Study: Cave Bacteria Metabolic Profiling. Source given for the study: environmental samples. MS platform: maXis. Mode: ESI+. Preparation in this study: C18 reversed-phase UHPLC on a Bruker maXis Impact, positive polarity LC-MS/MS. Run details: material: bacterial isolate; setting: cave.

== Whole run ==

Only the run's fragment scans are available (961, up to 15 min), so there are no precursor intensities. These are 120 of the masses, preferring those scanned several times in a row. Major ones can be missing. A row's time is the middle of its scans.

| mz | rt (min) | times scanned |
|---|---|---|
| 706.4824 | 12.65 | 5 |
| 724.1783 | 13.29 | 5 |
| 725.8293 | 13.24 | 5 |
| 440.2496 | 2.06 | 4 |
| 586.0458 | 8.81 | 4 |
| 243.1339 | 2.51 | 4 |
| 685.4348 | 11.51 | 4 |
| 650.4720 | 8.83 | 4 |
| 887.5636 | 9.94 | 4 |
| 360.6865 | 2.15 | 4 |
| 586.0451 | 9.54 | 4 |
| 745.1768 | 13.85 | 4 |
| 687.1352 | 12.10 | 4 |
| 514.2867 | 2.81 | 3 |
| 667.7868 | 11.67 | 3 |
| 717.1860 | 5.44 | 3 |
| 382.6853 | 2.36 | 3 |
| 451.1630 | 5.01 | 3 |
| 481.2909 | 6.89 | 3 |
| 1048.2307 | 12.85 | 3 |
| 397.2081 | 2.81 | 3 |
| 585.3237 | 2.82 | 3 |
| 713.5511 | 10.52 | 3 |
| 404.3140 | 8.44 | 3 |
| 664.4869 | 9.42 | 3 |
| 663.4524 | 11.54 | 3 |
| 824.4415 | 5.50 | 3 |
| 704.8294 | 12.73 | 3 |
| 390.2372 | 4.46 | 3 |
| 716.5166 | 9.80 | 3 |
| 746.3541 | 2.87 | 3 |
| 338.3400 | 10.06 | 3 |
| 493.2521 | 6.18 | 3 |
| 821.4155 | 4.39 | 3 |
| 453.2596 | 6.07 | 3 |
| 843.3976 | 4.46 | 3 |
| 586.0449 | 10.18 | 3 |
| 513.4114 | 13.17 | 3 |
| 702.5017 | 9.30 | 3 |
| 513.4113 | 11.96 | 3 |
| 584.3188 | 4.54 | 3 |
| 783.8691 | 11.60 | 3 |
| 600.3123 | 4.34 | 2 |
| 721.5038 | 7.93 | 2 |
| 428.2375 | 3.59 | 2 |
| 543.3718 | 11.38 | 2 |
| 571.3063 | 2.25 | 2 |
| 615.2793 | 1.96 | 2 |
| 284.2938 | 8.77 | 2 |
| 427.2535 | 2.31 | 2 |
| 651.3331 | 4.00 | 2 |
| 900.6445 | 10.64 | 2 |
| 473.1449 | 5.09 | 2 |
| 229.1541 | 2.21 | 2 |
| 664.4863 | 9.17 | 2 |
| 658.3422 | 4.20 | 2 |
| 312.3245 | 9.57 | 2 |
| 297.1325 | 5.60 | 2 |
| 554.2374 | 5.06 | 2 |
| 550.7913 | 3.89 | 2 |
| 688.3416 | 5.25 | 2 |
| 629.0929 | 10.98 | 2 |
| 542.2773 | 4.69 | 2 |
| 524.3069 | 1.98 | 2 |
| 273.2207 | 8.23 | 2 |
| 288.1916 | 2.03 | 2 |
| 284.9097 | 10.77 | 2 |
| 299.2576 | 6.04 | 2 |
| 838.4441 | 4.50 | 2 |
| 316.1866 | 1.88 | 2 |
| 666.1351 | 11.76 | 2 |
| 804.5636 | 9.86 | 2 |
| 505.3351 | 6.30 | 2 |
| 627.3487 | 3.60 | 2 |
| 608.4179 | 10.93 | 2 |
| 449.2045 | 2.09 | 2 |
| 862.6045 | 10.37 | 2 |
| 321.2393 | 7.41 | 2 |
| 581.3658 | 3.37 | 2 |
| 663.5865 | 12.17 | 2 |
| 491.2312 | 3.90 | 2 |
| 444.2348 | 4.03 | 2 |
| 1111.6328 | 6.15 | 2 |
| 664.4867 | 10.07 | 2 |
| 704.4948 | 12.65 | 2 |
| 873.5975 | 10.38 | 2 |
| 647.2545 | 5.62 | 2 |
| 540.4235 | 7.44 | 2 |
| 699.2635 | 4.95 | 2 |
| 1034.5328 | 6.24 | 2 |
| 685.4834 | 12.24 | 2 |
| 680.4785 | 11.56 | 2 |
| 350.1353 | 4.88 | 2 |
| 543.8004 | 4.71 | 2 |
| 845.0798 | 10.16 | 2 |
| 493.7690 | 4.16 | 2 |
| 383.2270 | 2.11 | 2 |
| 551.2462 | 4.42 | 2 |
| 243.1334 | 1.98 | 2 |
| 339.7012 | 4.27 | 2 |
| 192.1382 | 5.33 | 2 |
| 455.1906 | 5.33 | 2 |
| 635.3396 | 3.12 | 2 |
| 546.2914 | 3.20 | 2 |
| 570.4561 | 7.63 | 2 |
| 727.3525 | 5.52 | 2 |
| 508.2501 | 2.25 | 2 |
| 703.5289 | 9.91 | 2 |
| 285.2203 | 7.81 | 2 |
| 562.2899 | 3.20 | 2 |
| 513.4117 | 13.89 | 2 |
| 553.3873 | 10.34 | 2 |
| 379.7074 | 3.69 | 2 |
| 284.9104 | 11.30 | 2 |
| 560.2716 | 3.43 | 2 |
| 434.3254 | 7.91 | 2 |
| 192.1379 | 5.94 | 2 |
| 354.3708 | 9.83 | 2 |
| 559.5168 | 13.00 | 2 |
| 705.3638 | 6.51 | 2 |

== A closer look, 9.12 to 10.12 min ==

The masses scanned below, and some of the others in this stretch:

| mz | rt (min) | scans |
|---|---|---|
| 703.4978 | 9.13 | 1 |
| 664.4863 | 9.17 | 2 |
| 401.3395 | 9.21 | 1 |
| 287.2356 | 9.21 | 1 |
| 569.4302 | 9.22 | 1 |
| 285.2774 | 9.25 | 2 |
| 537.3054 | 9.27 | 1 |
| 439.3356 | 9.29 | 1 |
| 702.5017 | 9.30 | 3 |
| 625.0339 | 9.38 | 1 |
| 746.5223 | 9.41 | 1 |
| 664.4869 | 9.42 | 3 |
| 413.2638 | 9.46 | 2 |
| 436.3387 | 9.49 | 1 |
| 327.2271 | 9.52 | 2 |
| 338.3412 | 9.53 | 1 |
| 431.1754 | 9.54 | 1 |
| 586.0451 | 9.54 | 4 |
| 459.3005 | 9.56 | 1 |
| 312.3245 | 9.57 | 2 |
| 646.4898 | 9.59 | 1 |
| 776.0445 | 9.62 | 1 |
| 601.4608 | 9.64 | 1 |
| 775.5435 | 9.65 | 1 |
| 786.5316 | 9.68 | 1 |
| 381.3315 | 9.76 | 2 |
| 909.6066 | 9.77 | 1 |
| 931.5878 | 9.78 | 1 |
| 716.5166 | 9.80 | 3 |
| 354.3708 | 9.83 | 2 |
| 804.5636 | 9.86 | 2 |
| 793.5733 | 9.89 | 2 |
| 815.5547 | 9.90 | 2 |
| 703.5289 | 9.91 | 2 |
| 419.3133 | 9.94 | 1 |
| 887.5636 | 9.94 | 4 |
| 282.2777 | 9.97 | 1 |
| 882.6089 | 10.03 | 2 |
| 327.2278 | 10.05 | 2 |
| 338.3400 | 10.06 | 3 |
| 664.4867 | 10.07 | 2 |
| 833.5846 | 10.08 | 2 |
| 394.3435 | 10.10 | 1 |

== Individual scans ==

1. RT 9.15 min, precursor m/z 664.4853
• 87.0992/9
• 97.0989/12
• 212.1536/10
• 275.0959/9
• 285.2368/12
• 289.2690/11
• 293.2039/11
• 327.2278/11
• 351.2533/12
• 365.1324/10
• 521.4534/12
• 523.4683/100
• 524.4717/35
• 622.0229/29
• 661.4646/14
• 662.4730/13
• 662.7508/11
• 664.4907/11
Tentative composition C35H71NO8P+.
Fragment ions: m/z 327.2278 C15H36O5P+; m/z 351.2533 C21H35O4+; m/z 523.4683 C33H63O4+; m/z 664.4907 precursor

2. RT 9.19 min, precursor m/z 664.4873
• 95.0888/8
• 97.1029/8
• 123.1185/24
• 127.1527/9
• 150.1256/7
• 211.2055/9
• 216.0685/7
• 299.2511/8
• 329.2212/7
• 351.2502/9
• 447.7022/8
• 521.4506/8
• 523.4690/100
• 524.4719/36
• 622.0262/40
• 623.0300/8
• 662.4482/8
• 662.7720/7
phosphatidylethanolamine; PE 30:0; C35H70NO8P; [M+H]+.
Fragment ions: m/z 97.1029 C7H13+; m/z 123.1185 C9H15+; m/z 211.2055 C14H27O+; m/z 329.2212 C18H34O3P+; m/z 351.2502 C21H35O4+; m/z 523.4690 C33H63O4+

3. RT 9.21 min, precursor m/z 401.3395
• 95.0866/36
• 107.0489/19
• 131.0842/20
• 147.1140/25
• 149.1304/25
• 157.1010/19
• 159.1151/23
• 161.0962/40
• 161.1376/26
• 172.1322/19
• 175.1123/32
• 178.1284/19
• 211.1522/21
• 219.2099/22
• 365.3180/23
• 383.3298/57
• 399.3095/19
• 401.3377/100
Ion formula C27H45O2+; adduct and structure open.
Fragment ions: m/z 95.0866 C7H11+; m/z 107.0489 C7H7O+; m/z 131.0842 C10H11+; m/z 157.1010 C12H13+; m/z 159.1151 C12H15+; m/z 161.0962 C11H13O+; m/z 175.1123 C12H15O+; m/z 219.2099 C16H27+; m/z 365.3180 C27H41+ (loss of 2 H2O); m/z 383.3298 C27H43O+ (loss of H2O); m/z 401.3377 precursor
Chance of each structure for C27H44O2 [M+H]+: 11% alfacalcidol, C=C1C(=CC=C2CCCC3(C)C2CCC3C(C)CCCC(C)C)CC(O)CC1O; 9% 7-Oxocholesterol, CC(C)CCCC(C)C1CCC2C3C(=O)C=C4CC(O)CCC4(C)C3CCC12C; 4% cholesta-5,7-dien-3beta,25-diol, CC(CCCC(C)(C)O)C1CCC2C3=CC=C4CC(O)CCC4(C)C3CCC21C; 76% other

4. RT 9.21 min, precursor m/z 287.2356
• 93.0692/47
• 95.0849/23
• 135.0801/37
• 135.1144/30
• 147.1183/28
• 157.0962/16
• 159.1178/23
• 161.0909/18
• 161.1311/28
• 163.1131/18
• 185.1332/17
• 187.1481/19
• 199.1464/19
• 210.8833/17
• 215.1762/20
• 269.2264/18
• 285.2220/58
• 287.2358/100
Ion formula C20H31O+; adduct and structure open.
Fragment ions: m/z 93.0692 C7H9+; m/z 95.0849 C7H11+; m/z 135.0801 C9H11O+; m/z 147.1183 C11H15+; m/z 159.1178 C12H15+; m/z 161.1311 C12H17+; m/z 163.1131 C11H15O+; m/z 185.1332 C14H17+; m/z 187.1481 C14H19+; m/z 199.1464 C15H19+ (loss of C5H12O); m/z 269.2264 C20H29+ (loss of H2O); m/z 287.2358 precursor

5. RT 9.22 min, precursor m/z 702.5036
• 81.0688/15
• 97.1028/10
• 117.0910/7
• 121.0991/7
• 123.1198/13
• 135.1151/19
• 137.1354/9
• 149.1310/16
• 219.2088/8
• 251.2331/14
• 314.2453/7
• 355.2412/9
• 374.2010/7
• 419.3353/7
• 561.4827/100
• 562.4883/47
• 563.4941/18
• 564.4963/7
Lipid: PE 33:2 (C38H72NO8P, [M+H]+).
Fragment ions: m/z 81.0688 C6H9+; m/z 97.1028 C7H13+; m/z 117.0910 C6H13O2+; m/z 135.1151 C10H15+; m/z 149.1310 C11H17+; m/z 219.2088 C16H27+

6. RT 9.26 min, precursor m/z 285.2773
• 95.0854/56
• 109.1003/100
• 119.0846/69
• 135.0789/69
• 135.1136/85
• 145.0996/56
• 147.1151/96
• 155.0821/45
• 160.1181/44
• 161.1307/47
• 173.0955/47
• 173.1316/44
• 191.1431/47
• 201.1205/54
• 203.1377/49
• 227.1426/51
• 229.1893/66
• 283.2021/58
Tentative composition C18H37O2+. This scan alone may not settle the call. Some main peaks are unassigned, so the spectrum may be mixed.

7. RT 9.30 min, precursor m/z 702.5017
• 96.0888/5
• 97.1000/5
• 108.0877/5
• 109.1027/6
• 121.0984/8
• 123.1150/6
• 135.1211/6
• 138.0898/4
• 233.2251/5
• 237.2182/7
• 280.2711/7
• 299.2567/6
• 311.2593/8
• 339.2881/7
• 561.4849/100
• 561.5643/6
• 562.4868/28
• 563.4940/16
Tentative composition C38H73NO8P+.
Fragment ions: m/z 97.1000 C7H13+; m/z 109.1027 C8H13+; m/z 123.1150 C9H15+; m/z 138.0898 C8H12NO+; m/z 233.2251 C17H29+; m/z 299.2567 C18H35O3+; m/z 311.2593 C19H35O3+; m/z 339.2881 C21H39O3+; m/z 561.4849 C36H65O4+

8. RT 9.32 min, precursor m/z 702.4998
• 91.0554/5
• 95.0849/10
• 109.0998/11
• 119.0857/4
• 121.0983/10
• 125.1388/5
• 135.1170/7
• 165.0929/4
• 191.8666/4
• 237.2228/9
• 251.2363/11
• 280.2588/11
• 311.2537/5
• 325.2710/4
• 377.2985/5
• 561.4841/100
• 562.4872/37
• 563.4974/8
Tentative composition C38H73NO8P+.
Fragment ions: m/z 91.0554 C7H7+; m/z 95.0849 C7H11+; m/z 109.0998 C8H13+; m/z 119.0857 C9H11+; m/z 135.1170 C10H15+; m/z 165.0929 C10H13O2+; m/z 237.2228 C16H29O+; m/z 251.2363 C17H31O+; m/z 325.2710 C20H37O3+; m/z 561.4841 C36H65O4+

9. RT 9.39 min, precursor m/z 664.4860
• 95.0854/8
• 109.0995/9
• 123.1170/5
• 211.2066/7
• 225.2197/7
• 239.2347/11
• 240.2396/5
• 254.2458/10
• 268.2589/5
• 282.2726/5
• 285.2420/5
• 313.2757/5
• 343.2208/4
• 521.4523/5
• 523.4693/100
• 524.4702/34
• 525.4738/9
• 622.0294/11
Likely formula C35H70NO8P ([M+H]+, ion C35H71NO8P+).
Fragment ions: m/z 95.0854 C7H11+; m/z 109.0995 C8H13+; m/z 123.1170 C9H15+; m/z 211.2066 C14H27O+; m/z 225.2197 C15H29O+; m/z 239.2347 C16H31O+; m/z 254.2458 C16H32NO+; m/z 285.2420 C17H33O3+; m/z 313.2757 C19H37O3+; m/z 523.4693 C33H63O4+

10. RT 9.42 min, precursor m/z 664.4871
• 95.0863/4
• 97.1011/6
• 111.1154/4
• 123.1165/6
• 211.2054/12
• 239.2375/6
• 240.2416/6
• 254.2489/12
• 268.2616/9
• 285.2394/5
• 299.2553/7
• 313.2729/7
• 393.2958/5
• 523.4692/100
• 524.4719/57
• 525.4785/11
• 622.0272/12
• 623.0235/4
Level 3: PE 30:0 | C35H70NO8P | [M+H]+.
Fragment ions: m/z 95.0863 C7H11+; m/z 97.1011 C7H13+; m/z 111.1154 C8H15+; m/z 123.1165 C9H15+; m/z 211.2054 C14H27O+; m/z 239.2375 C16H31O+; m/z 254.2489 C16H32NO+; m/z 268.2616 C17H34NO+; m/z 285.2394 C17H33O3+; m/z 299.2553 C18H35O3+; m/z 313.2729 C19H37O3+; m/z 523.4692 C33H63O4+

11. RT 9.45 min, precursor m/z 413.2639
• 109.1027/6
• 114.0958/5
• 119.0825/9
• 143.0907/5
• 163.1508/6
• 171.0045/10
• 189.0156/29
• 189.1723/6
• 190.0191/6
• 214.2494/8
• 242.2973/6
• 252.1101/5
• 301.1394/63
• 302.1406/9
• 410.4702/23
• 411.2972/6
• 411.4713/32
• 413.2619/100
Tentatively Dioctyl Phthalate, CCCCCCCCOC(=O)c1ccccc1C(=O)OCCCCCCCC or a related isomer (C24H38O4, [M+Na]+). Class: Benzene and substituted derivatives.
Fragment ions: m/z 109.1027 C8H13+; m/z 189.0156 C8H6NaO4+; m/z 301.1394 C16H22NaO4+; m/z 413.2619 precursor

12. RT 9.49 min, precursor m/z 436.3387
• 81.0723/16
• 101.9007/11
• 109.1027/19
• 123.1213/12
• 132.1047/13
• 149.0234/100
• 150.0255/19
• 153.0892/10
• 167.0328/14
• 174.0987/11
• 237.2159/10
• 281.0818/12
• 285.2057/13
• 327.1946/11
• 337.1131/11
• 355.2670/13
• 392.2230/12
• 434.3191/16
Likely formula C26H42O4 ([M+NH4]+, ion C26H46NO4+). Class: Benzene and substituted derivatives. This scan alone may not settle the call.
Fragment ions: m/z 109.1027 C8H13+; m/z 149.0234 C8H5O3+; m/z 153.0892 C9H13O2+; m/z 167.0328 C8H7O4+; m/z 285.2057 C16H29O4+; m/z 355.2670 C24H35O2+
Chance of each structure for C26H42O4 [M+NH4]+: 7% Dinonyl phthalate, CCCCCCCCCOC(=O)c1ccccc1C(=O)OCCCCCCCCC; 3% dinonan-2-yl benzene-1,3-dicarboxylate, CCCCCCCC(C)OC(=O)c1cccc(C(=O)OC(C)CCCCCCC)c1; 90% other

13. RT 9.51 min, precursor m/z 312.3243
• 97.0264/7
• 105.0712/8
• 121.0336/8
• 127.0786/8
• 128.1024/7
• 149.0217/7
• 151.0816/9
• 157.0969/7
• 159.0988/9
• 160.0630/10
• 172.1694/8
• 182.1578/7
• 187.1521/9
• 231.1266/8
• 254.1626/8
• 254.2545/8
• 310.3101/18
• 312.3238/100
Tentative composition C20H42NO+. This scan alone may not settle the call.

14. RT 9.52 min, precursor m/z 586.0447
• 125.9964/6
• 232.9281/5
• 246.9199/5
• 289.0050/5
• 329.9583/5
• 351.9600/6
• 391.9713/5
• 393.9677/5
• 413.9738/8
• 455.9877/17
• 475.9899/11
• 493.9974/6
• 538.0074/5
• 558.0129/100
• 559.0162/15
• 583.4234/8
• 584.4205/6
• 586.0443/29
Neutral losses: C2H4 to 558.0129. Ranked ion formulas (unconfirmed): C15H23N3NaO16P2+, score 0.11. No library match.

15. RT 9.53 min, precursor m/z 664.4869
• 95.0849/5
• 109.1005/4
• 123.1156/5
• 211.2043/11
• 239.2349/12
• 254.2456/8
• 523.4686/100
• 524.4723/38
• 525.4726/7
Ion formula C35H71NO8P+; adduct and structure open.
Fragment ions: m/z 95.0849 C7H11+; m/z 109.1005 C8H13+; m/z 123.1156 C9H15+; m/z 211.2043 C14H27O+; m/z 239.2349 C16H31O+; m/z 254.2456 C16H32NO+; m/z 523.4686 C33H63O4+

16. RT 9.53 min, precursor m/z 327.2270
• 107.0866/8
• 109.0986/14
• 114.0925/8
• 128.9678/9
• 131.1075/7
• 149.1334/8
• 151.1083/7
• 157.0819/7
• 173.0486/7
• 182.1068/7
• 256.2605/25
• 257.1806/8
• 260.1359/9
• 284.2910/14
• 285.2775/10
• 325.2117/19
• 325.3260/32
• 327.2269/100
Tentative composition C20H32NaO2+. This ion alone may not settle the call.

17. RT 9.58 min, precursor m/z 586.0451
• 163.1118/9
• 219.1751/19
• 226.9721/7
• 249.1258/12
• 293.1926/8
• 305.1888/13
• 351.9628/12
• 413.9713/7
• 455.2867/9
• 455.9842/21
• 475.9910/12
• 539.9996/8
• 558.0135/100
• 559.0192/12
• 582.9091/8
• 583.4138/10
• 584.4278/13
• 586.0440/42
Neutral losses: C2H4 to 558.0135. No formula scored well. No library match.

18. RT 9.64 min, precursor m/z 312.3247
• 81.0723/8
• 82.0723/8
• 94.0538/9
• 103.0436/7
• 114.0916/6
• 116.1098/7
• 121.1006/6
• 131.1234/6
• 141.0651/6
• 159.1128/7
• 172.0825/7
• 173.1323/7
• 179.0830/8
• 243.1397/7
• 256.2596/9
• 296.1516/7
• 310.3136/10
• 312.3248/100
Tentative composition C20H42NO+. This scan alone may not settle the call.

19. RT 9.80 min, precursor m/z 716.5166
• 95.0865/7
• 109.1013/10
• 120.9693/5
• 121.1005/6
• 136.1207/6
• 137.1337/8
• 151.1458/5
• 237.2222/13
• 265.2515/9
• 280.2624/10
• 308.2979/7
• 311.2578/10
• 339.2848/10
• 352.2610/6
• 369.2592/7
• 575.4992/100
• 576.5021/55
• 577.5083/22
Tentative: PE 34:2 (C39H74NO8P, [M+H]+).
Fragment ions: m/z 95.0865 C7H11+; m/z 109.1013 C8H13+; m/z 121.1005 C9H13+; m/z 137.1337 C10H17+; m/z 237.2222 C16H29O+; m/z 265.2515 C18H33O+; m/z 280.2624 C18H34NO+; m/z 308.2979 C20H38NO+; m/z 311.2578 C19H35O3+; m/z 576.5021 C36H66NO4+

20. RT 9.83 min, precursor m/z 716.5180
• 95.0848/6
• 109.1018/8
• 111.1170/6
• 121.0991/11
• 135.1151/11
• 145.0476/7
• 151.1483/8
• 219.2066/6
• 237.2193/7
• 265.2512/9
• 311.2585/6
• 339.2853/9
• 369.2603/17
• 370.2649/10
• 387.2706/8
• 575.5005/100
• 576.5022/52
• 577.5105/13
phosphatidylethanolamine; PE 34:2; C39H74NO8P; [M+H]+.
Fragment ions: m/z 95.0848 C7H11+; m/z 109.1018 C8H13+; m/z 111.1170 C8H15+; m/z 135.1151 C10H15+; m/z 151.1483 C11H19+; m/z 237.2193 C16H29O+; m/z 265.2512 C18H33O+; m/z 311.2585 C19H35O3+; m/z 575.5005 C37H67O4+; m/z 576.5022 C36H66NO4+

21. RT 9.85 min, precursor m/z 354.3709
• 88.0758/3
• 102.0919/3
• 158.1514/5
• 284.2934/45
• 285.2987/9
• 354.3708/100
Likely amylamine-C18:0, CCCCCCCCCCCCCCCCCC(=O)NCCCCC or a close isomer (C23H47NO, [M+H]+).
Fragment ions: m/z 88.0758 C4H10NO+; m/z 102.0919 C5H12NO+; m/z 284.2934 C18H38NO+ (loss of C5H10); m/z 354.3708 precursor
Chance of each structure for C23H47NO [M+H]+: 21% amylamine-C18:0, CCCCCCCCCCCCCCCCCC(=O)NCCCCC; 10% N-(3-methylbutyl)octadecanamide, CCCCCCCCCCCCCCCCCC(=O)NCCC(C)C; 69% other

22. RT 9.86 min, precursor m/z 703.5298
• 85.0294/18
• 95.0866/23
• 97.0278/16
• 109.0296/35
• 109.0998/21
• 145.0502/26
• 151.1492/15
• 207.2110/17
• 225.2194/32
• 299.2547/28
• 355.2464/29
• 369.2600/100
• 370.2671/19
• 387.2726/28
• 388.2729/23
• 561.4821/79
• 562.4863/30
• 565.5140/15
Likely formula C39H74O10 ([M+H]+, ion C39H75O10+). This scan alone may not settle the call.
Fragment ions: m/z 85.0294 C4H5O2+; m/z 95.0866 C7H11+; m/z 97.0278 C5H5O2+; m/z 109.0296 C6H5O2+; m/z 109.0998 C8H13+; m/z 145.0502 C6H9O4+; m/z 151.1492 C11H19+; m/z 207.2110 C15H27+; m/z 225.2194 C15H29O+; m/z 299.2547 C18H35O3+; m/z 355.2464 C20H35O5+; m/z 387.2726 C21H39O6+; m/z 561.4821 C36H65O4+; m/z 565.5140 C36H69O4+

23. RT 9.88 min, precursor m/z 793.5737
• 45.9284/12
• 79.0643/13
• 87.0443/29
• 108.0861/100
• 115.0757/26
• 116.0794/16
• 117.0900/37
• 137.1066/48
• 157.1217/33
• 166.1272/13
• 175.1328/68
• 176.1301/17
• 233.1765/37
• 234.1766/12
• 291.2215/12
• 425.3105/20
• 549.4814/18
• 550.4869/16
Low-mass fragments fit 87.0443 C4H7O2+. No formula scored well. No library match.

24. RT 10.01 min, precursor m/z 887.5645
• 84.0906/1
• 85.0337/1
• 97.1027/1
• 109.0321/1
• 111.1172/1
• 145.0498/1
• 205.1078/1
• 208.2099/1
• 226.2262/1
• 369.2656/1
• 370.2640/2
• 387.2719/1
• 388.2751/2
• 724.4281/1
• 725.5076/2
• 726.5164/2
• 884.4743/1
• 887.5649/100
Neutral losses: C6H10O5 to 725.5076. Low-mass fragments fit 111.1172 C8H15+, 97.1027 C7H13+. No formula scored well. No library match.

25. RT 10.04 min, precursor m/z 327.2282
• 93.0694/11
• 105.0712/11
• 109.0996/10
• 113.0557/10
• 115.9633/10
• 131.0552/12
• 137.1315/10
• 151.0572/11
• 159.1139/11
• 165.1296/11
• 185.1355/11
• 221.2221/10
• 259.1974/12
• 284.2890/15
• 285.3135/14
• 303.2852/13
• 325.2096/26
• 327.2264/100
Tentative composition C20H32NaO2+. This ion alone may not settle the call.

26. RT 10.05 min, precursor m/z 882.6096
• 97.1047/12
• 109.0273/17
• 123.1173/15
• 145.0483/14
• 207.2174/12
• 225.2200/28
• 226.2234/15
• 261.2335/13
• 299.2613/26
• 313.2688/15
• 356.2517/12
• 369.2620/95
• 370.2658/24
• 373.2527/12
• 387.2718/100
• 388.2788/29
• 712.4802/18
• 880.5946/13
Tentative composition C45H88NO15+.
Fragment ions: m/z 109.0273 C6H5O2+; m/z 123.1173 C9H15+; m/z 145.0483 C6H9O4+; m/z 225.2200 C15H29O+; m/z 373.2527 C27H33O+; m/z 712.4802 C35H70NO13+

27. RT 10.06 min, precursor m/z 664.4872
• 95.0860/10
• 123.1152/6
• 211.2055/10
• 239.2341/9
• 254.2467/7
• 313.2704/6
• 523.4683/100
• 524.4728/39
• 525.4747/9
[M+H]+ of PE 30:0, C35H70NO8P (rule-based lipid annotation).
Fragment ions: m/z 95.0860 C7H11+; m/z 123.1152 C9H15+; m/z 211.2055 C14H27O+; m/z 254.2467 C16H32NO+; m/z 313.2704 C19H37O3+; m/z 523.4683 C33H63O4+

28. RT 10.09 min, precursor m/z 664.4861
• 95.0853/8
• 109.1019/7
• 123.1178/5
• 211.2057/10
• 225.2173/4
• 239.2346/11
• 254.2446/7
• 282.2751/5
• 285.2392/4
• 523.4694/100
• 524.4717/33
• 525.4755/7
Ion formula C35H71NO8P+; adduct and structure open.
Fragment ions: m/z 95.0853 C7H11+; m/z 109.1019 C8H13+; m/z 123.1178 C9H15+; m/z 211.2057 C14H27O+; m/z 239.2346 C16H31O+; m/z 285.2392 C17H33O3+; m/z 523.4694 C33H63O4+

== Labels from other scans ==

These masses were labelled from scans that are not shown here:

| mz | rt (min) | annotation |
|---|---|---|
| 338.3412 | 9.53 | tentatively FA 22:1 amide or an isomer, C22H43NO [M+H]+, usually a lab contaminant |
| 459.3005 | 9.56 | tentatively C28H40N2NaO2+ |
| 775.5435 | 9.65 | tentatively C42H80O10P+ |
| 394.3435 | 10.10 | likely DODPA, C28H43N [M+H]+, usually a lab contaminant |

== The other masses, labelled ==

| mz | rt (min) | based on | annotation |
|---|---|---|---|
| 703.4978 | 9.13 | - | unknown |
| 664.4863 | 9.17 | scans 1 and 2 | PE 30:0, C35H70NO8P [M+H]+ |
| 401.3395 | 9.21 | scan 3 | C27H45O2+ |
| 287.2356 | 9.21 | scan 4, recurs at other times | C20H31O+ (perhaps background, or a peak's tail) |
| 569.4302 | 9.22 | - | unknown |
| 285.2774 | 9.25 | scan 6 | tentatively C18H37O2+ (the spectrum may be mixed) |
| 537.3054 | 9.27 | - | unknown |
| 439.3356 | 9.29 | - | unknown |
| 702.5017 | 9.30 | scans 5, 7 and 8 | PE 33:2, C38H72NO8P [M+H]+ |
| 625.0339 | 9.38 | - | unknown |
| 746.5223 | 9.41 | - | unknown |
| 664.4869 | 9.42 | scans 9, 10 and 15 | PE 30:0, C35H70NO8P [M+H]+ |
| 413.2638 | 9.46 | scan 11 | tentatively Dioctyl Phthalate or an isomer, C24H38O4 [M+Na]+, usually a lab contaminant |
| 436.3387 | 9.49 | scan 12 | probably C26H42O4 [M+NH4]+ |
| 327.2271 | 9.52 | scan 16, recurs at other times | tentatively C20H32NaO2+ (perhaps background, or a peak's tail) |
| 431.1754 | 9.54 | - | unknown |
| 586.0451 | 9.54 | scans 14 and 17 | unknown |
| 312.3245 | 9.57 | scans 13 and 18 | tentatively C20H42NO+ |
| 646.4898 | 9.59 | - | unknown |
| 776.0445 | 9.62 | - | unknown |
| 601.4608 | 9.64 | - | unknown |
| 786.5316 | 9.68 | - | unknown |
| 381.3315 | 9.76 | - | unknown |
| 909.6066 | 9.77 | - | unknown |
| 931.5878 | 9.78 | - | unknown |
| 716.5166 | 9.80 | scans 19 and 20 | PE 34:2, C39H74NO8P [M+H]+ |
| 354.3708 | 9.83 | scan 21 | likely amylamine-C18:0 or an isomer, C23H47NO [M+H]+ |
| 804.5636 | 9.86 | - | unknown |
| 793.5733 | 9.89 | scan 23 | unknown |
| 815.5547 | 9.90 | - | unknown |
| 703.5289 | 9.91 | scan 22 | probably C39H74O10 [M+H]+ |
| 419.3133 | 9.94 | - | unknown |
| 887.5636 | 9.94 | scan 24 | unknown |
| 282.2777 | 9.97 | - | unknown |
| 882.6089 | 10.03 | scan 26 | tentatively C45H88NO15+ |
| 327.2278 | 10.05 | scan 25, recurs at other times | tentatively C20H32NaO2+ (perhaps background, or a peak's tail) |
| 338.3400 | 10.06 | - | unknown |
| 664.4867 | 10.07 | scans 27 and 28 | PE 30:0, C35H70NO8P [M+H]+ |
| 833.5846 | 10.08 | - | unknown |